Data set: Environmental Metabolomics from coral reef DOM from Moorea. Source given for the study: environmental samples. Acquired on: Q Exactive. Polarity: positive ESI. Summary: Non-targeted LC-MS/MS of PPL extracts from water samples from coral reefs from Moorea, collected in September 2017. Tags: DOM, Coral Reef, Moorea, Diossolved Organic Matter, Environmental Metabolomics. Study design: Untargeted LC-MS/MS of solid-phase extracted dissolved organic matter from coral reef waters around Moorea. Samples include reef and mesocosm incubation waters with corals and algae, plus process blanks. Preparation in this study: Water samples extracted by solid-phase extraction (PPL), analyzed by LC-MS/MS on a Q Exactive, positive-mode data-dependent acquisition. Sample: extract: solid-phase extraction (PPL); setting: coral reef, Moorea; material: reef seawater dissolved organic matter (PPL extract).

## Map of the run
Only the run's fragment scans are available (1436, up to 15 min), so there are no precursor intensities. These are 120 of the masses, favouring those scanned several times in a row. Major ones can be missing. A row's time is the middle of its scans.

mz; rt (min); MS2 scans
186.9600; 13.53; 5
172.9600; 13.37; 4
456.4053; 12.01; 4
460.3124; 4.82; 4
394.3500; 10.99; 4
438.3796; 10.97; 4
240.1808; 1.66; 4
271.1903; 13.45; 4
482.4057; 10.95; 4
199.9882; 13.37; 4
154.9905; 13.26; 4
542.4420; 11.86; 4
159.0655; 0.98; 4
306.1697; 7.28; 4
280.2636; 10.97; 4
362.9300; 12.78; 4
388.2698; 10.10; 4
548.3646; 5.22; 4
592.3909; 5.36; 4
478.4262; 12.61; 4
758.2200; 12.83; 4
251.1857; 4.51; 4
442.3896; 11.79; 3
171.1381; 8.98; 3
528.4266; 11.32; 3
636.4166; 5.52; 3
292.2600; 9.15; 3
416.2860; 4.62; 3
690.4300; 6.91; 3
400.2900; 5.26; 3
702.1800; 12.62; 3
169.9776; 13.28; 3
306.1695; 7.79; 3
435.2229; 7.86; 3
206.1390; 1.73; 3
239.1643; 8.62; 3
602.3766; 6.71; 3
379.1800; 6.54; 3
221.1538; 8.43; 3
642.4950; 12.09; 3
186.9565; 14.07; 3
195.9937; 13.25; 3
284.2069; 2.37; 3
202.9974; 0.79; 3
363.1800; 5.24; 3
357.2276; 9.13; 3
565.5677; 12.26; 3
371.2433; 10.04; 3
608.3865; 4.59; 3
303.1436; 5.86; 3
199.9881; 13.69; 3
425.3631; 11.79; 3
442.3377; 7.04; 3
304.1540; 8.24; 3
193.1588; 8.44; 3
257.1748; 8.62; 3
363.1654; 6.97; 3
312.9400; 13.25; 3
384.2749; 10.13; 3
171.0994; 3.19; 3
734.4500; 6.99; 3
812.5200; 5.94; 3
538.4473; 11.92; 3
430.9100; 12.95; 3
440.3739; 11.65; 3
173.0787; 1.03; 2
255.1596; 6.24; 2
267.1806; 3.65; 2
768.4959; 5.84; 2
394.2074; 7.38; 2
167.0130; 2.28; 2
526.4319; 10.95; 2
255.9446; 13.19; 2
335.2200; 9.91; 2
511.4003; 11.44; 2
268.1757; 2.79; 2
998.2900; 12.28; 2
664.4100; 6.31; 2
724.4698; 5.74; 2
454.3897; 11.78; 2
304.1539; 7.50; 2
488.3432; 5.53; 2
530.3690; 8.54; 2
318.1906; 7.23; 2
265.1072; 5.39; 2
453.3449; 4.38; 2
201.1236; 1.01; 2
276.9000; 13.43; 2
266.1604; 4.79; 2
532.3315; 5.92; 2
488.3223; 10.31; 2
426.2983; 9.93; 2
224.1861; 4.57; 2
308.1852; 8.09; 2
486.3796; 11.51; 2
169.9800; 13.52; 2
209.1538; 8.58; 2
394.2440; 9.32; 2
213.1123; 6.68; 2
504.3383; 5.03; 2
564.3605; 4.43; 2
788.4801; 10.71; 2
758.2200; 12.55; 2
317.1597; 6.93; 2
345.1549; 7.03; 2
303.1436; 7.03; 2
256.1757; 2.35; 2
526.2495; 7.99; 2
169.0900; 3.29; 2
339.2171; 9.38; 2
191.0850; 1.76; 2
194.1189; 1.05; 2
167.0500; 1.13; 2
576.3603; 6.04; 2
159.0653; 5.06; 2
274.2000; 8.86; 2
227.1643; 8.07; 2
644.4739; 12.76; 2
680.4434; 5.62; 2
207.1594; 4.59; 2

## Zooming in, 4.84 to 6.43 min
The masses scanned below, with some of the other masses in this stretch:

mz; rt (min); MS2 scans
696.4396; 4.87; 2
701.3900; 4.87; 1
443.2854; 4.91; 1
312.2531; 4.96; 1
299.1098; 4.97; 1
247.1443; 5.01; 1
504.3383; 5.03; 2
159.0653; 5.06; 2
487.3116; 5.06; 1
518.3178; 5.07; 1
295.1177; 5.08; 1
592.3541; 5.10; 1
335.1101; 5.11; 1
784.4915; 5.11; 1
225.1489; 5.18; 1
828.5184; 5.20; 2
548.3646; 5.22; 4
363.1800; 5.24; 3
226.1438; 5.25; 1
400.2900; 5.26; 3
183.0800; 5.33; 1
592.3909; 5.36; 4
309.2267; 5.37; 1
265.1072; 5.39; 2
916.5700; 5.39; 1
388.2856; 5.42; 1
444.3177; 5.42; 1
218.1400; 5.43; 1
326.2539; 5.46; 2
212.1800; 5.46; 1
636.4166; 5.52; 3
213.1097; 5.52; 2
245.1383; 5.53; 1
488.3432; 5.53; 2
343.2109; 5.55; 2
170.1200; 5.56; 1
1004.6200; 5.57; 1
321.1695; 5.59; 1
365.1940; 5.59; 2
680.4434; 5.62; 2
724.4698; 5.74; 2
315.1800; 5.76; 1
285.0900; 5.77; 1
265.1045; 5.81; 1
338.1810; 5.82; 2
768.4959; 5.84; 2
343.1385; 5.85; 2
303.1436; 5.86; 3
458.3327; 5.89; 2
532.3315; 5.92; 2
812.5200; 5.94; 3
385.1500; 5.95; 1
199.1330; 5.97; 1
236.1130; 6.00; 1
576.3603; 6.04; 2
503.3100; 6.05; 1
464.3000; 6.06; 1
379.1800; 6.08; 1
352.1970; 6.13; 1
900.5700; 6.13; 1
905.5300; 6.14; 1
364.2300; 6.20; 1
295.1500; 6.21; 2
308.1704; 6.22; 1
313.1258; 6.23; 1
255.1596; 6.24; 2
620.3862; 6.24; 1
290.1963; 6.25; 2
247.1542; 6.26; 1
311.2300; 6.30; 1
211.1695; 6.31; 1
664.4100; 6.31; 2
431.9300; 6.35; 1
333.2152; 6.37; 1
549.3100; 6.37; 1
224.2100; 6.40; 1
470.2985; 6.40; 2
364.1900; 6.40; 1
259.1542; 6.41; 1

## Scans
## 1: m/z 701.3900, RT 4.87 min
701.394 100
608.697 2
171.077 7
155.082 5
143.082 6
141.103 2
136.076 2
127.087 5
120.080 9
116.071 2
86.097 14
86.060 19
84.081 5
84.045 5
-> Low-mass fragments fit 171.077 C7H11N2O3+, 155.082 C7H11N2O2+, 143.082 C6H11N2O2+, 136.076 C8H10NO+, 127.087 C6H11N2O+, 120.080 C8H10N+, 116.071 C5H10NO2+, 86.097 C5H12N+, 86.060 C4H8NO+, 84.081 C5H10N+, 84.045 C4H6NO+. Possible markers: 120.080 (phenylalanine immonium), 86.097 (leucine or isoleucine immonium), 84.081 (lysine or pipecolate immonium). Tentative formulas, best first: C38H52F3N4O5+ 0.22. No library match.

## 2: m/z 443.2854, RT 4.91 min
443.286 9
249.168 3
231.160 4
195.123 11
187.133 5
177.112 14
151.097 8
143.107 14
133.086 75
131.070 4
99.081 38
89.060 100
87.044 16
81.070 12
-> The ion is C20H43O10+.
Fragment ions: m/z 443.286 C20H43O10+ precursor | m/z 231.160 C12H23O4+ | m/z 195.123 C8H19O5+ | m/z 187.133 C10H19O3+ | m/z 177.112 C8H17O4+ | m/z 151.097 C6H15O4+ | m/z 143.107 C8H15O2+ | m/z 133.086 C6H13O3+ | m/z 131.070 C6H11O3+ | m/z 99.081 C6H11O+ | m/z 89.060 C4H9O2+ | m/z 87.044 C4H7O2+ | m/z 81.070 C6H9+

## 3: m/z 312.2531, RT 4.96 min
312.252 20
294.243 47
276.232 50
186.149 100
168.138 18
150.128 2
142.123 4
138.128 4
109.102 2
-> Ion C18H34NO3+, likely [M+H]+ of C18H33NO3; structure open.
Fragment ions: m/z 312.252 C18H34NO3+ precursor | m/z 294.243 C18H32NO2+ (H2O lost) | m/z 276.232 C18H30NO+ (2 H2O lost) | m/z 186.149 C10H20NO2+ | m/z 168.138 C10H18NO+ | m/z 138.128 C9H16N+

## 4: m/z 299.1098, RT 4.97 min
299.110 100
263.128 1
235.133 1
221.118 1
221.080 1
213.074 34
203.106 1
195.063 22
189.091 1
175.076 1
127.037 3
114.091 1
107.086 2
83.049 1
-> Ion C12H20NaO7+, likely [M+Na]+ of C12H20O7; structure open.
Fragment ions: m/z 299.110 C12H20NaO7+ precursor | m/z 213.074 C8H14NaO5+ (C4H6O2 lost) | m/z 195.063 C8H12NaO4+ | m/z 127.037 C4H8NaO3+ | m/z 107.086 C8H11+
Possible structures for C12H20O7 [M+Na]+ (probability): 3R-[3R-(3R-Hydroxybutyryloxy)-butyryloxy)buteric acid, CC(O)CC(=O)OC(C)CC(=O)OC(C)CC(=O)O, p=0.49 | not listed, p=0.51

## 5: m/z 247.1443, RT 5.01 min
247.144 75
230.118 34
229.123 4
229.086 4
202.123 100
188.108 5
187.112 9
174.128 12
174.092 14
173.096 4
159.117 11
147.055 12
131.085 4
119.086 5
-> The ion is C14H19N2O2+.
Fragment ions: m/z 247.144 C14H19N2O2+ precursor | m/z 230.118 C14H16NO2+ (NH3 lost) | m/z 202.123 C13H16NO+ (CH3NO lost) | m/z 188.108 C12H14NO+ (C2H5NO lost) | m/z 187.112 C13H15O+ (CH4N2O lost) | m/z 174.128 C12H16N+ (C2H3NO2 lost) | m/z 174.092 C11H12NO+ (C3H7NO lost) | m/z 159.117 C12H15+ (C2H4N2O2 lost) | m/z 147.055 C8H7N2O+ | m/z 119.086 C9H11+

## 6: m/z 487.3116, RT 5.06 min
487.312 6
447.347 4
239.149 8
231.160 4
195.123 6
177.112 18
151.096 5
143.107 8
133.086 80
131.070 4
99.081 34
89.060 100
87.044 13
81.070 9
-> Ion C22H47O11+, likely [M+H]+ of C22H46O11; structure open. Likely class: Organooxygen compounds.
Fragment ions: m/z 487.312 C22H47O11+ precursor | m/z 239.149 C10H23O6+ | m/z 231.160 C12H23O4+ | m/z 195.123 C8H19O5+ | m/z 177.112 C8H17O4+ | m/z 151.096 C6H15O4+ | m/z 143.107 C8H15O2+ | m/z 133.086 C6H13O3+ | m/z 99.081 C6H11O+ | m/z 89.060 C4H9O2+ | m/z 87.044 C4H7O2+ | m/z 81.070 C6H9+

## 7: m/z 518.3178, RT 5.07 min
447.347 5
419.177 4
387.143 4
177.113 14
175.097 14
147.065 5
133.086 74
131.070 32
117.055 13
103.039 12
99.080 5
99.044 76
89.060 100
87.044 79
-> Ion C22H48NO12+, likely [M+NH4]+ of C22H44O12; structure open.
Fragment ions: m/z 177.113 C8H17O4+ | m/z 175.097 C8H15O4+ | m/z 147.065 C6H11O4+ | m/z 133.086 C6H13O3+ | m/z 131.070 C6H11O3+ | m/z 117.055 C5H9O3+ | m/z 103.039 C4H7O3+ | m/z 99.080 C6H11O+ | m/z 99.044 C5H7O2+ | m/z 89.060 C4H9O2+ | m/z 87.044 C4H7O2+
Possible structures for C22H44O12 [M+NH4]+ (probability): COC(=O)CCOCCOCCOCCOCCOCCOCCOCCOCCOCCO, p=0.47 | COCCOCCOCCOCCOCCOCCOCCOCCOCCOCCC(=O)O, p=0.04 | not listed, p=0.49

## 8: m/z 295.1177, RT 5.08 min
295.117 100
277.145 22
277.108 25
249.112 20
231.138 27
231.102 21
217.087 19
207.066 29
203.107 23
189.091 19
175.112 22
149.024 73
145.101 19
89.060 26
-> Ion C15H19O6+, likely [M+H]+ of C15H18O6; structure open.
Fragment ions: m/z 295.117 C15H19O6+ precursor | m/z 277.108 C15H17O5+ (H2O lost) | m/z 249.112 C14H17O4+ (CH2O2 lost) | m/z 231.102 C14H15O3+ (CH2O2 + H2O lost) | m/z 217.087 C13H13O3+ (C2H6O3 lost) | m/z 207.066 C11H11O4+ (C4H8O2 lost) | m/z 203.107 C13H15O2+ (C2H4O4 lost) | m/z 189.091 C12H13O2+ | m/z 175.112 C12H15O+ | m/z 149.024 C8H5O3+ | m/z 145.101 C11H13+ | m/z 89.060 C4H9O2+

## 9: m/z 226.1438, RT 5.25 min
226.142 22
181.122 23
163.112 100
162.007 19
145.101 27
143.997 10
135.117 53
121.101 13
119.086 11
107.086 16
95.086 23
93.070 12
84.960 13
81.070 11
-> The ion is C12H20NO3+.
Fragment ions: m/z 226.142 C12H20NO3+ precursor | m/z 181.122 C11H17O2+ (CH3NO lost) | m/z 163.112 C11H15O+ (CH5NO2 lost) | m/z 145.101 C11H13+ | m/z 135.117 C10H15+ (C2H5NO3 lost) | m/z 121.101 C9H13+ | m/z 119.086 C9H11+ | m/z 107.086 C8H11+ | m/z 95.086 C7H11+ | m/z 93.070 C7H9+ | m/z 81.070 C6H9+

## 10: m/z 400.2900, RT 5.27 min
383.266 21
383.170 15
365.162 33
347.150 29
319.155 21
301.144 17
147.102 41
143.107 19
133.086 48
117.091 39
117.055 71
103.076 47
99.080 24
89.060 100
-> Ion C18H42NO8+, likely [M+NH4]+ of C18H38O8; structure open.
Fragment ions: m/z 147.102 C7H15O3+ | m/z 143.107 C8H15O2+ | m/z 133.086 C6H13O3+ | m/z 117.091 C6H13O2+ | m/z 117.055 C5H9O3+ | m/z 103.076 C5H11O2+ | m/z 99.080 C6H11O+ | m/z 89.060 C4H9O2+

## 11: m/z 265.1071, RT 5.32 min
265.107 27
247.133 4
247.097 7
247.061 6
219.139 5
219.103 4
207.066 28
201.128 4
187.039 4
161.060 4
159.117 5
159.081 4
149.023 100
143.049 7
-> The ion is C14H17O5+.
Fragment ions: m/z 265.107 C14H17O5+ precursor | m/z 247.097 C14H15O4+ (H2O lost) | m/z 207.066 C11H11O4+ (C3H6O lost) | m/z 187.039 C11H7O3+ | m/z 159.117 C12H15+ | m/z 159.081 C11H11O+ | m/z 149.023 C8H5O3+ | m/z 143.049 C10H7O+

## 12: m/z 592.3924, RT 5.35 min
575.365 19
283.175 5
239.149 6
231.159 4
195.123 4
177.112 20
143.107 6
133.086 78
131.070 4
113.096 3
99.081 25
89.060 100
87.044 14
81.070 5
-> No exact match. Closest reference: dodecaethylene glycol, OCCOCCOCCOCCOCCOCCOCCOCCOCCOCCOCCOCCO ([M+NH4]+ 564.3590), shifted by +28.0313 (+C2H4). (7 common, 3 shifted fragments) Likely C26H54O13, observed as [M+NH4]+. The formula is firmer than the structure.
Fragment ions: m/z 575.365 C26H55O13+ (NH3 lost) | m/z 177.112 C8H17O4+ | m/z 133.086 C6H13O3+ | m/z 131.070 C6H11O3+ | m/z 89.060 C4H9O2+ | m/z 87.044 C4H7O2+

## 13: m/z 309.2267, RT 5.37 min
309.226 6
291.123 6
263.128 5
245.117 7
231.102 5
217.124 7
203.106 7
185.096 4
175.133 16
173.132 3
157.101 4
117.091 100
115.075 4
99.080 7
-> Ion C15H33O6+, likely [M+H]+ of C15H32O6; structure open.
Fragment ions: m/z 309.226 C15H33O6+ precursor | m/z 175.133 C9H19O3+ | m/z 117.091 C6H13O2+ | m/z 115.075 C6H11O2+ | m/z 99.080 C6H11O+

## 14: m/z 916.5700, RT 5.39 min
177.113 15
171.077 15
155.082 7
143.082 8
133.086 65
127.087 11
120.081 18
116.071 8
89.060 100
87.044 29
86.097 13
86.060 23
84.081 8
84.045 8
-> The ion is C40H86NO21+.
Fragment ions: m/z 177.113 C8H17O4+ | m/z 133.086 C6H13O3+ | m/z 89.060 C4H9O2+ | m/z 87.044 C4H7O2+

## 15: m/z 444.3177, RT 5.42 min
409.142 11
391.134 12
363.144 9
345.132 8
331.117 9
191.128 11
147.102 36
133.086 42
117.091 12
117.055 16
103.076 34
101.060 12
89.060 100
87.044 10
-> Ion C20H46NO9+, likely [M+NH4]+ of C20H42O9; structure open.
Fragment ions: m/z 191.128 C9H19O4+ | m/z 147.102 C7H15O3+ | m/z 133.086 C6H13O3+ | m/z 117.091 C6H13O2+ | m/z 117.055 C5H9O3+ | m/z 103.076 C5H11O2+ | m/z 101.060 C5H9O2+ | m/z 89.060 C4H9O2+ | m/z 87.044 C4H7O2+

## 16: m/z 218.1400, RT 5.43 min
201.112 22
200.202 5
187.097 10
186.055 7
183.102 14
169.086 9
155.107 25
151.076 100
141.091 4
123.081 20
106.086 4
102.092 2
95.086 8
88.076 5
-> Ion C10H20NO4+, likely [M+NH4]+ of C10H16O4; structure open.
Fragment ions: m/z 201.112 C10H17O4+ (NH3 lost) | m/z 187.097 C9H15O4+ (CH5N lost) | m/z 183.102 C10H15O3+ (H2O + NH3 lost) | m/z 169.086 C9H13O3+ | m/z 155.107 C9H15O2+ (CH5NO2 lost) | m/z 151.076 C9H11O2+ | m/z 141.091 C8H13O2+ (C2H7NO2 lost) | m/z 123.081 C8H11O+ | m/z 95.086 C7H11+
Possible structures for C10H16O4 [M+NH4]+ (probability): methyl 5-(5-oxooxolan-2-yl)pentanoate, COC(=O)CCCCC1CCC(=O)O1, p=0.08 | methyl 4-[(3R,5R)-5-methyl-2-oxooxolan-3-yl]butanoate, COC(=O)CCCC1CC(C)OC1=O, p=0.07 | methyl 3-(2,2-dimethyl-5-oxooxolan-3-yl)propanoate, COC(=O)CCC1CC(=O)OC1(C)C, p=0.06 | not listed, p=0.79

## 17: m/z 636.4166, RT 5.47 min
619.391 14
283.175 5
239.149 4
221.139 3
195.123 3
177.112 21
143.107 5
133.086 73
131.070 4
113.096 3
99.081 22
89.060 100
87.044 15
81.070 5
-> Ion C28H62NO14+, likely [M+NH4]+ of C28H58O14; structure open.
Fragment ions: m/z 619.391 C28H59O14+ (NH3 lost) | m/z 283.175 C12H27O7+ | m/z 239.149 C10H23O6+ | m/z 177.112 C8H17O4+ | m/z 143.107 C8H15O2+ | m/z 133.086 C6H13O3+ | m/z 131.070 C6H11O3+ | m/z 99.081 C6H11O+ | m/z 89.060 C4H9O2+ | m/z 87.044 C4H7O2+ | m/z 81.070 C6H9+

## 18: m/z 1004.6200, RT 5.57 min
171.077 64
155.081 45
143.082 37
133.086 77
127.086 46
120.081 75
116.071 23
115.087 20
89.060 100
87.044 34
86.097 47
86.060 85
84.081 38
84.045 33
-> Best ion formula, uncertain: C53H82N9O10+.
Fragment ions: m/z 171.077 C7H11N2O3+ | m/z 155.081 C7H11N2O2+ | m/z 143.082 C6H11N2O2+ | m/z 127.086 C6H11N2O+ | m/z 120.081 C8H10N+ | m/z 116.071 C5H10NO2+ | m/z 115.087 C5H11N2O+ | m/z 87.044 C4H7O2+ | m/z 86.097 C5H12N+ | m/z 86.060 C4H8NO+ | m/z 84.081 C5H10N+ | m/z 84.045 C4H6NO+

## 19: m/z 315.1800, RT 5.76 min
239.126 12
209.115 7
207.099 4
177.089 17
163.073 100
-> Best ion formula, uncertain: C16H27O6+. Possibly formed in the source. Some main peaks are unassigned, so the spectrum may be mixed.

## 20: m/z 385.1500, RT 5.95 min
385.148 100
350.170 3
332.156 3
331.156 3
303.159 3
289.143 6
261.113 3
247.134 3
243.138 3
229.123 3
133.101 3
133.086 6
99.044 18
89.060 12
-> Best ion formula, uncertain: C18H25O9+.
Fragment ions: m/z 385.148 C18H25O9+ precursor | m/z 289.143 C17H21O4+ (CH4O5 lost) | m/z 261.113 C15H17O4+ | m/z 243.138 C16H19O2+ | m/z 229.123 C15H17O2+ | m/z 133.101 C10H13+ | m/z 133.086 C6H13O3+ | m/z 99.044 C5H7O2+ | m/z 89.060 C4H9O2+

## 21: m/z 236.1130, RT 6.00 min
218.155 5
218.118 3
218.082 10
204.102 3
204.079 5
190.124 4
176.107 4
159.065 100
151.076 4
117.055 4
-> [M+NH4]+ of C9H14O6, probably triacetin, CC(=O)OCC(COC(C)=O)OC(C)=O.
Fragment ions: m/z 159.065 C7H11O4+ (C2H7NO2 lost)
Possible structures for C9H14O6 [M+NH4]+ (probability): triacetin, CC(=O)OCC(COC(C)=O)OC(C)=O, p=0.80 | 1,1-diacetyloxypropan-2-yl acetate, CC(=O)OC(C)C(OC(C)=O)OC(C)=O, p=0.04 | not listed, p=0.16

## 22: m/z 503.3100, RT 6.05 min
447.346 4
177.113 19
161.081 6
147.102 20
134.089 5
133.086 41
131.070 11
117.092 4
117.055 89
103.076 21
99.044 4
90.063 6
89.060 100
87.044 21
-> Low-mass fragments fit 161.081 C7H13O4+, 147.102 C7H15O3+, 133.086 C6H13O3+, 131.070 C6H11O3+, 117.055 C5H9O3+, 103.076 C5H11O2+, 89.060 C4H9O2+, 87.044 C4H7O2+. Possible markers: 133.086 (polyethylene glycol unit), 89.060 (polyethylene glycol unit). Tentative formulas, best first: C21H48N2O9P+ 0.11. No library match.

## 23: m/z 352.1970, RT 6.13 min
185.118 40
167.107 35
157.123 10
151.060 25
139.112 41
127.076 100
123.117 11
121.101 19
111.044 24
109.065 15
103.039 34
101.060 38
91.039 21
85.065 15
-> Best ion formula, uncertain: C15H30NO8+.
Fragment ions: m/z 185.118 C10H17O3+ | m/z 167.107 C10H15O2+ | m/z 157.123 C9H17O2+ | m/z 151.060 C5H11O5+ | m/z 139.112 C9H15O+ | m/z 127.076 C7H11O2+ | m/z 123.117 C9H15+ | m/z 121.101 C9H13+ | m/z 111.044 C6H7O2+ | m/z 109.065 C7H9O+ | m/z 103.039 C4H7O3+ | m/z 101.060 C5H9O2+ | m/z 91.039 C3H7O3+ | m/z 85.065 C5H9O+

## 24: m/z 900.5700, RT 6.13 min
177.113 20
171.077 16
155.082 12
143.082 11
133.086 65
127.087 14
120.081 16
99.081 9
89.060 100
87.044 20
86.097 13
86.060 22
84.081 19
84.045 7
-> Low-mass fragments fit 171.077 C7H11N2O3+, 155.082 C7H11N2O2+, 143.082 C6H11N2O2+, 133.086 C6H13O3+, 127.087 C6H11N2O+, 120.081 C8H10N+, 99.081 C6H11O+, 89.060 C4H9O2+, 87.044 C4H7O2+, 86.097 C5H12N+, 86.060 C4H8NO+, 84.081 C5H10N+, 84.045 C4H6NO+. Possible markers: 133.086 (polyethylene glycol unit), 120.081 (phenylalanine immonium), 89.060 (polyethylene glycol unit). No formula scored well. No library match.

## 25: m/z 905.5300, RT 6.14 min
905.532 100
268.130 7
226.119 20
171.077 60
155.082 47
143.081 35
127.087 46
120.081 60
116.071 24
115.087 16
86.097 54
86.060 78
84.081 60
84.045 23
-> Low-mass fragments fit 171.077 C7H11N2O3+, 155.082 C7H11N2O2+, 143.081 C6H11N2O2+, 127.087 C6H11N2O+, 120.081 C8H10N+, 116.071 C5H10NO2+, 115.087 C5H11N2O+, 86.097 C5H12N+, 86.060 C4H8NO+, 84.081 C5H10N+, 84.045 C4H6NO+. Possible markers: 120.081 (phenylalanine immonium), 86.097 (leucine or isoleucine immonium), 84.081 (lysine or pipecolate immonium). No formula scored well. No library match.

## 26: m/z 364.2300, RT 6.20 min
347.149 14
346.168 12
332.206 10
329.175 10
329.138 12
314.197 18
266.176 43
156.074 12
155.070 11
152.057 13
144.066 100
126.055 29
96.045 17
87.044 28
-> Low-mass fragments fit 155.070 C8H11O3+, 144.066 C6H10NO3+, 126.055 C6H8NO2+, 96.045 C5H6NO+, 87.044 C4H7O2+. No formula scored well. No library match.

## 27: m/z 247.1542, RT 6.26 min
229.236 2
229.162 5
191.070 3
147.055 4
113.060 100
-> Best ion formula, uncertain: C12H23O5+.
Fragment ions: m/z 113.060 C6H9O2+

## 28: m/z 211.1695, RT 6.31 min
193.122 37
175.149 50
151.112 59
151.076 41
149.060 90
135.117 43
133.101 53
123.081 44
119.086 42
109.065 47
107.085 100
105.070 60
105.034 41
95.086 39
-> Mass differences fit 2 H2O to 175.149. Low-mass fragments fit 151.112 C10H15O+, 135.117 C10H15+, 123.081 C8H11O+, 109.065 C7H9O+, 107.085 C8H11+, 95.086 C7H11+. No formula scored well. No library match.

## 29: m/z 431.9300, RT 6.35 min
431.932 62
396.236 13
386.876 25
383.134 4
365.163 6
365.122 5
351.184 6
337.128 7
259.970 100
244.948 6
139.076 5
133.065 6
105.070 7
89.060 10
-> Likely inorganic or metal-containing ion. This scan alone may not settle the call.

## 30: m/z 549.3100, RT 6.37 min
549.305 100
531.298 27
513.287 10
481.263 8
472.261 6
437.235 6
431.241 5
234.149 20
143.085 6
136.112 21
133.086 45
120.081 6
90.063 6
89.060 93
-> Low-mass fragments fit 143.085 C11H11+, 136.112 C9H14N+, 133.086 C6H13O3+, 120.081 C8H10N+, 89.060 C4H9O2+. Possible markers: 133.086 (polyethylene glycol unit), 89.060 (polyethylene glycol unit). No formula scored well. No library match.

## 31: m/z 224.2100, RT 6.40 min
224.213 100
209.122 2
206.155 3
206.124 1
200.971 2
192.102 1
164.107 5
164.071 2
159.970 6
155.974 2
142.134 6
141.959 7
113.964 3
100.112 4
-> Low-mass fragments fit 100.112 C6H14N+. No formula scored well. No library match.

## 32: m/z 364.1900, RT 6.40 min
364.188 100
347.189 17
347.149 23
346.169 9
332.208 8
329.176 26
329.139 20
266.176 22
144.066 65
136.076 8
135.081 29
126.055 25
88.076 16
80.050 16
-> Low-mass fragments fit 144.066 C6H10NO3+, 136.076 C8H10NO+, 135.081 C9H11O+, 126.055 C6H8NO2+, 88.076 C4H10NO+, 80.050 C5H6N+. No formula scored well. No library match.

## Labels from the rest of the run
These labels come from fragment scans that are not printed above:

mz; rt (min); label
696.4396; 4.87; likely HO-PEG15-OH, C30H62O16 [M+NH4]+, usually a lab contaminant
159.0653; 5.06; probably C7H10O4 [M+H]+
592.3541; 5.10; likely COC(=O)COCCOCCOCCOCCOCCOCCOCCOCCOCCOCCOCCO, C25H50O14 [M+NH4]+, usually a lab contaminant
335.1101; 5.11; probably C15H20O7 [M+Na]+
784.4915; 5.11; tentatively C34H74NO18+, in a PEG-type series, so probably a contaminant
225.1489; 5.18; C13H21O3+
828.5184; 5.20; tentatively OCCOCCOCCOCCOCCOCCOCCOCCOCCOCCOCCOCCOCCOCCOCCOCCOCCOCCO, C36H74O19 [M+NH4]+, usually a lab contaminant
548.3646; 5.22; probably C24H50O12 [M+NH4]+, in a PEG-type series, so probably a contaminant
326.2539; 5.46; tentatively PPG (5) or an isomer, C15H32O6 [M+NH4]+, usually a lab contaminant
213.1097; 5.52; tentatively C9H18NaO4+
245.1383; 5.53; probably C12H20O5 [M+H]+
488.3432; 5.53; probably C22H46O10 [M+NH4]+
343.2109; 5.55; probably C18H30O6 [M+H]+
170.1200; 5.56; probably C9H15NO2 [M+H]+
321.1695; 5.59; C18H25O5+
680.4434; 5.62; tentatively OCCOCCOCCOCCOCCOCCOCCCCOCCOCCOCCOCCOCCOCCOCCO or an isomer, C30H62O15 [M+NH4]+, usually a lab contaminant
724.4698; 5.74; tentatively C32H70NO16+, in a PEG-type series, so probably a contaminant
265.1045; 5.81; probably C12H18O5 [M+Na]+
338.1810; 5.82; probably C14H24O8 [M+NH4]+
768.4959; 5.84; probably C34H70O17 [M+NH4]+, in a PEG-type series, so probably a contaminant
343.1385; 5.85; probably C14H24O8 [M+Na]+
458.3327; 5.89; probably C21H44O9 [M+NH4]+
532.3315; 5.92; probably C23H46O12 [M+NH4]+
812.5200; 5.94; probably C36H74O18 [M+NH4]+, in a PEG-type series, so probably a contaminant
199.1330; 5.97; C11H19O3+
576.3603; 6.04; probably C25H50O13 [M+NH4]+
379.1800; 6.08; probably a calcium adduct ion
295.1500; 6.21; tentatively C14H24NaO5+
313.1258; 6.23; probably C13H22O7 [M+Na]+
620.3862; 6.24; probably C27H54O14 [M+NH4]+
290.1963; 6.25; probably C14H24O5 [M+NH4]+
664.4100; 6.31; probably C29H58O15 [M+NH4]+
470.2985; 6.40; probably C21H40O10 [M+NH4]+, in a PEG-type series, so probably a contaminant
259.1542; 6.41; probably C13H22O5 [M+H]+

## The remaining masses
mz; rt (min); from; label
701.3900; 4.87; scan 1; unknown
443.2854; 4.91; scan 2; C20H43O10+, in a PEG-type series, so probably a contaminant
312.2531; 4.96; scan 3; probably C18H33NO3 [M+H]+
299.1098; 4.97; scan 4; probably C12H20O7 [M+Na]+
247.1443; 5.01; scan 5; C14H19N2O2+
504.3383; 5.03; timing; probably [M+NH4]+ of the molecule that gives 487.3116 (C22H46O11), in a PEG-type series, so probably a contaminant
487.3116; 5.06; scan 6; probably C22H46O11 [M+H]+, in a PEG-type series, so probably a contaminant
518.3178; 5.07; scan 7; probably C22H44O12 [M+NH4]+
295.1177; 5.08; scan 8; probably C15H18O6 [M+H]+
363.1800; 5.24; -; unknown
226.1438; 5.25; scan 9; C12H20NO3+
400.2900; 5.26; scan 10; probably C18H38O8 [M+NH4]+
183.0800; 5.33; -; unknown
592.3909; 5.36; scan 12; probably C26H54O13 [M+NH4]+, in a PEG-type series, so probably a contaminant
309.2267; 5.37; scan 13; probably C15H32O6 [M+H]+
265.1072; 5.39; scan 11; C14H17O5+
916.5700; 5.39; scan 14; C40H86NO21+
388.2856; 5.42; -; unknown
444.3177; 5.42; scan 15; probably C20H42O9 [M+NH4]+
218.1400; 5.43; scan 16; probably C10H16O4 [M+NH4]+
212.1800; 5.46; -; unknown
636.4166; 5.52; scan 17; probably C28H58O14 [M+NH4]+, in a PEG-type series, so probably a contaminant
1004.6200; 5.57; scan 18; tentatively C53H82N9O10+
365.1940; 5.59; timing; probably [M+Na]+ of the molecule that gives 343.2109 (C18H30O6)
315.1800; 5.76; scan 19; tentatively C16H27O6+ (the spectrum may be mixed)
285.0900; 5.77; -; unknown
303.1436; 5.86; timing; probably [M+H-H2O]+ of the molecule that gives 338.1810 (C14H24O8)
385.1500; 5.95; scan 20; tentatively C18H25O9+
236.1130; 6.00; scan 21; likely triacetin, C9H14O6 [M+NH4]+
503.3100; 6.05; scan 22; unknown
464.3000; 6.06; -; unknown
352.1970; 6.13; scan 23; tentatively C15H30NO8+
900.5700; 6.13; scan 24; unknown
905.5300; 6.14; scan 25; unknown
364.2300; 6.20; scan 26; unknown
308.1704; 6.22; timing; probably [M+NH4]+ of the molecule that gives 313.1258 (C13H22O7)
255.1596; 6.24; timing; probably [M+H-H2O]+ of the molecule that gives 290.1963 (C14H24O5)
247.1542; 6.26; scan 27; tentatively C12H23O5+
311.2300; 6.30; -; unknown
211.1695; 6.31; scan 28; unknown
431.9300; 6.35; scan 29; probably an inorganic or metal-containing ion
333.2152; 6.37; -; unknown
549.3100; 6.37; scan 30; unknown
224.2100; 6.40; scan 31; unknown
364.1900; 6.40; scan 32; unknown

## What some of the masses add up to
- At 5.06 min, 2 masses probably come from one molecule, C22H46O11, in a PEG-type series, so probably a contaminant: 487.3116 [M+H]+ and 504.3383 [M+NH4]+.
- At 5.55 min, 2 masses probably come from one molecule, C18H30O6: 343.2109 [M+H]+ and 365.1940 [M+Na]+.
- At 5.82 min, 2 masses probably come from one molecule, C14H24O8: 338.1810 [M+NH4]+ and 303.1436 [M+H-H2O]+.
- At 6.23 min, 2 masses probably come from one molecule, C13H22O7: 313.1258 [M+Na]+ and 308.1704 [M+NH4]+.
- At 6.25 min, 2 masses probably come from one molecule, C14H24O5: 290.1963 [M+NH4]+ and 255.1596 [M+H-H2O]+.